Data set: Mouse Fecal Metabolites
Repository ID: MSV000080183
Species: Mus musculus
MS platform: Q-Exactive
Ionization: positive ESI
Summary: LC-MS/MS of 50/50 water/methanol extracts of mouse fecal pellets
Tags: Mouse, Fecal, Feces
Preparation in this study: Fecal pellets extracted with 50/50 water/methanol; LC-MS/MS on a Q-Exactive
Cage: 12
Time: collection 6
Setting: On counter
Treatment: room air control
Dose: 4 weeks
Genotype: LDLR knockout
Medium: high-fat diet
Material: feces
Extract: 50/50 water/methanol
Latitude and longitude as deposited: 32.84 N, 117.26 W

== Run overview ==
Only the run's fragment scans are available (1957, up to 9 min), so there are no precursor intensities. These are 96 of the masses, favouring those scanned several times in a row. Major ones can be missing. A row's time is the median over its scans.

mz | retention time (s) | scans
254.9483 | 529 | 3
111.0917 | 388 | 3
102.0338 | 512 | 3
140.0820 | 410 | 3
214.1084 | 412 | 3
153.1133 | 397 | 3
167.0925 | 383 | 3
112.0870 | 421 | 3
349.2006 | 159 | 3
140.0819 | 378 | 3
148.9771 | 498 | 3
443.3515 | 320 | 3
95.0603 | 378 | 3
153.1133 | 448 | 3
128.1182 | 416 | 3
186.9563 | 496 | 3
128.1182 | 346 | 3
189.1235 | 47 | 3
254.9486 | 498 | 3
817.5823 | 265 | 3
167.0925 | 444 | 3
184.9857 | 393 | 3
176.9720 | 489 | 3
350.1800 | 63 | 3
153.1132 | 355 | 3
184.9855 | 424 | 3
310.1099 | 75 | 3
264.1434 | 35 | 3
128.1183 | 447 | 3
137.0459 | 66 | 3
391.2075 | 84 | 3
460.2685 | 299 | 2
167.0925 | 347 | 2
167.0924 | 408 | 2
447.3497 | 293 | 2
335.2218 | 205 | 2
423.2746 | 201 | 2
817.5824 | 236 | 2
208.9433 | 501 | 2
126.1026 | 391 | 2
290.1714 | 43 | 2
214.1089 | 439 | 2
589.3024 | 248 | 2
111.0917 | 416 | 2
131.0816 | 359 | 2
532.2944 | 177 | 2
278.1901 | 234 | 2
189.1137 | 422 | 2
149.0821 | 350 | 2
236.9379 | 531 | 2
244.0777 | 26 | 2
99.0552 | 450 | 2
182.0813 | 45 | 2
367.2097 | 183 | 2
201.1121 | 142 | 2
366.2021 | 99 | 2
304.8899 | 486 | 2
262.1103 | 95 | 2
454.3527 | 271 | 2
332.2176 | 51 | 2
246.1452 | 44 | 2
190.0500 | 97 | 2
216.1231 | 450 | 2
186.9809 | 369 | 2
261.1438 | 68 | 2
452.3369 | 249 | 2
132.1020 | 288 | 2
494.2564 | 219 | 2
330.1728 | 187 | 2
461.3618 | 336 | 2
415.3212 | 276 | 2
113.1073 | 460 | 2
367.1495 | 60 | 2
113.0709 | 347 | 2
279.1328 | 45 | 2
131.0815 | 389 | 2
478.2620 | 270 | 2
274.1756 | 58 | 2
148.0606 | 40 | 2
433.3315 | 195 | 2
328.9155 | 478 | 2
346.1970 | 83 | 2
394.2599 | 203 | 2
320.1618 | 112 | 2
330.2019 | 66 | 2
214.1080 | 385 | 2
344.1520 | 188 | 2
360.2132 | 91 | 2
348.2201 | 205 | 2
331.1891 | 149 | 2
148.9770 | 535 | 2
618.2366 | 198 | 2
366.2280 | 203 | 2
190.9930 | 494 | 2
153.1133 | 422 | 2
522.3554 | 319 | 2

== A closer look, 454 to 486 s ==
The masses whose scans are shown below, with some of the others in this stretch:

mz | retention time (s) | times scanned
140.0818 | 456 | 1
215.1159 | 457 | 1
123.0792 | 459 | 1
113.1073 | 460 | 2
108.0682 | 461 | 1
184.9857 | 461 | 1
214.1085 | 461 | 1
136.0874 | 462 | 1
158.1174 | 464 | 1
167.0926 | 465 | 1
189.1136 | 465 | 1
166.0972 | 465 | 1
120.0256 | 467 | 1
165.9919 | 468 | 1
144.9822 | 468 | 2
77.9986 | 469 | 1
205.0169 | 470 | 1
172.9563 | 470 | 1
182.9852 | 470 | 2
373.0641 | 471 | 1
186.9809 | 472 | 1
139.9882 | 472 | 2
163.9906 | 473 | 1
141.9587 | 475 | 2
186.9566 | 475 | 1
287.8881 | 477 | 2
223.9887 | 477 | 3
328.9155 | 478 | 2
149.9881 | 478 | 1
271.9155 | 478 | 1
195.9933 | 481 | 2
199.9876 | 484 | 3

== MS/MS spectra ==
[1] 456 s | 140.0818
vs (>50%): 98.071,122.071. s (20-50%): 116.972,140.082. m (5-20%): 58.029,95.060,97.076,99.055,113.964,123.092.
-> Precursor loses H2O to 122.071, C2H2O to 98.071, HNCO to 97.076, CH3NO to 95.060. Likely formula C6H9N3O ([M+H]+, ion C6H10N3O+). Estimated probability 0.84.

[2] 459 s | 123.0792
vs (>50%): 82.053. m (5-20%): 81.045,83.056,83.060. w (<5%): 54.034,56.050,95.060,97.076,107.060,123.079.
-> By mass alone: 83.060 C4H7N2+, 81.045 C4H5N2+.

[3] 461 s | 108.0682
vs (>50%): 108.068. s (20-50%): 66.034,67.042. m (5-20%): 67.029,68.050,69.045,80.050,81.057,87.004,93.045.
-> Precursor loses HCN to 81.057. By mass alone: 93.045 C5H5N2+, 80.050 C5H6N+, 68.050 C4H6N+, 67.029 C3H3N2+, 66.034 C4H4N+.

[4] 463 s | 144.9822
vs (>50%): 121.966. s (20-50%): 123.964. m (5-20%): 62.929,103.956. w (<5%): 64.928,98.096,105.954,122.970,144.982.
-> Likely inorganic or metal-containing ion. Estimated probability 0.80.

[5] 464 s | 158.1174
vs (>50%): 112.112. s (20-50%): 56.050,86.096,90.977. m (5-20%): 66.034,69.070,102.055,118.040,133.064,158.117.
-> Precursor loses CH2O2 to 112.112, C4H8 to 102.055. Fragment formulas: 112.112 C7H14N+, 102.055 C4H8NO2+, 86.096 C5H12N+, 69.070 C5H9+, 66.034 C4H4N+, 56.050 C3H6N+. Likely formula C8H15NO2 ([M+H]+, ion C8H16NO2+). Estimated probability 0.85.
Chance of each structure for C8H15NO2 [M+H]+: 2-methyl-4-(2-methylpropyl)-1,3-oxazolidin-5-one, CC(C)CC1NC(C)OC1=O (0.19); other (0.81)

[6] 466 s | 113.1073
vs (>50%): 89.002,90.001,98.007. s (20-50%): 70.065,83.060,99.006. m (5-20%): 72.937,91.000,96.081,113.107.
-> Precursor loses NH3 to 96.081. Likely formula C6H12N2 ([M+H]+, ion C6H13N2+). Some main peaks are unassigned, so the spectrum may be mixed.

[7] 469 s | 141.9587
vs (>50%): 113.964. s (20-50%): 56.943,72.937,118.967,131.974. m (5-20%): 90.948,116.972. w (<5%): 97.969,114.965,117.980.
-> Likely inorganic or metal-containing ion. Estimated probability 0.80.

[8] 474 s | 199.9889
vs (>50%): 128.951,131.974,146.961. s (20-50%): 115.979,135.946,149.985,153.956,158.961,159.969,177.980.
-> Likely inorganic or metal-containing ion. Estimated probability 0.80.

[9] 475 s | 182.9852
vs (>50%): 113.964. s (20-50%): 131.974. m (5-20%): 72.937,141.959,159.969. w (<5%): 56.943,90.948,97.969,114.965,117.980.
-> Likely inorganic or metal-containing ion. Estimated probability 0.80.

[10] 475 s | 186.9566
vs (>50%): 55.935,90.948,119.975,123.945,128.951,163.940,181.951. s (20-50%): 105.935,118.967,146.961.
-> Likely inorganic or metal-containing ion. Estimated probability 0.80.

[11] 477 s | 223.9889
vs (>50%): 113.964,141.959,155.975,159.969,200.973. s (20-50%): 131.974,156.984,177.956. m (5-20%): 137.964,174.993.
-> Likely inorganic or metal-containing ion. Estimated probability 0.80.

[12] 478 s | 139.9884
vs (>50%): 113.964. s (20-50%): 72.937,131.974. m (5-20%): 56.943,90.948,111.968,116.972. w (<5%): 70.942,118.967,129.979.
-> Likely inorganic or metal-containing ion. Estimated probability 0.80.

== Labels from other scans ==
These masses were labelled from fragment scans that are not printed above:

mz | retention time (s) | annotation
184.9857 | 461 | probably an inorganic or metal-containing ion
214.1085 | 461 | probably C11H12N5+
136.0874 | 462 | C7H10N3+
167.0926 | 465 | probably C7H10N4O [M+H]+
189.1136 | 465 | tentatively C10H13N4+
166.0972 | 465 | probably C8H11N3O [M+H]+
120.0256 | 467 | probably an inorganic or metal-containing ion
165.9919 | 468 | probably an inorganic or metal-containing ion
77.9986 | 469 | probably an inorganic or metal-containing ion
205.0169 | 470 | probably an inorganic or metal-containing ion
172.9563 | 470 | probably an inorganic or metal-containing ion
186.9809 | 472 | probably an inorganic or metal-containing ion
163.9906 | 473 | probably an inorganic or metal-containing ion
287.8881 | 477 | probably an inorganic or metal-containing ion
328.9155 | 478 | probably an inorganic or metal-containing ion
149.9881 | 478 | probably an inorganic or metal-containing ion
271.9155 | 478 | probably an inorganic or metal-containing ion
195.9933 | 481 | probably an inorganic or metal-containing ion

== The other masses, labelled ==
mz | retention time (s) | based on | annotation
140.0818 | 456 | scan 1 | probably C6H9N3O [M+H]+
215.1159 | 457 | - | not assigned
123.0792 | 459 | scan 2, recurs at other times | not assigned (perhaps background, or a peak's tail)
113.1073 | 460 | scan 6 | probably C6H12N2 [M+H]+ (the spectrum may be mixed)
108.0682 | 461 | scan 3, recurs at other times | not assigned (perhaps background, or a peak's tail)
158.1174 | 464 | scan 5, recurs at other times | probably C8H15NO2 [M+H]+ (perhaps background, or a peak's tail)
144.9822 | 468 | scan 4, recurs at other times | probably an inorganic or metal-containing ion (perhaps background, or a peak's tail)
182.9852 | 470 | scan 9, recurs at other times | probably an inorganic or metal-containing ion (perhaps background, or a peak's tail)
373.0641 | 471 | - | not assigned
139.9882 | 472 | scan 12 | probably an inorganic or metal-containing ion
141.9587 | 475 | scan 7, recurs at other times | probably an inorganic or metal-containing ion (perhaps background, or a peak's tail)
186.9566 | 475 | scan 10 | probably an inorganic or metal-containing ion
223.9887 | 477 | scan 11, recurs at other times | probably an inorganic or metal-containing ion (perhaps background, or a peak's tail)
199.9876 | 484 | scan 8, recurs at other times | probably an inorganic or metal-containing ion (perhaps background, or a peak's tail)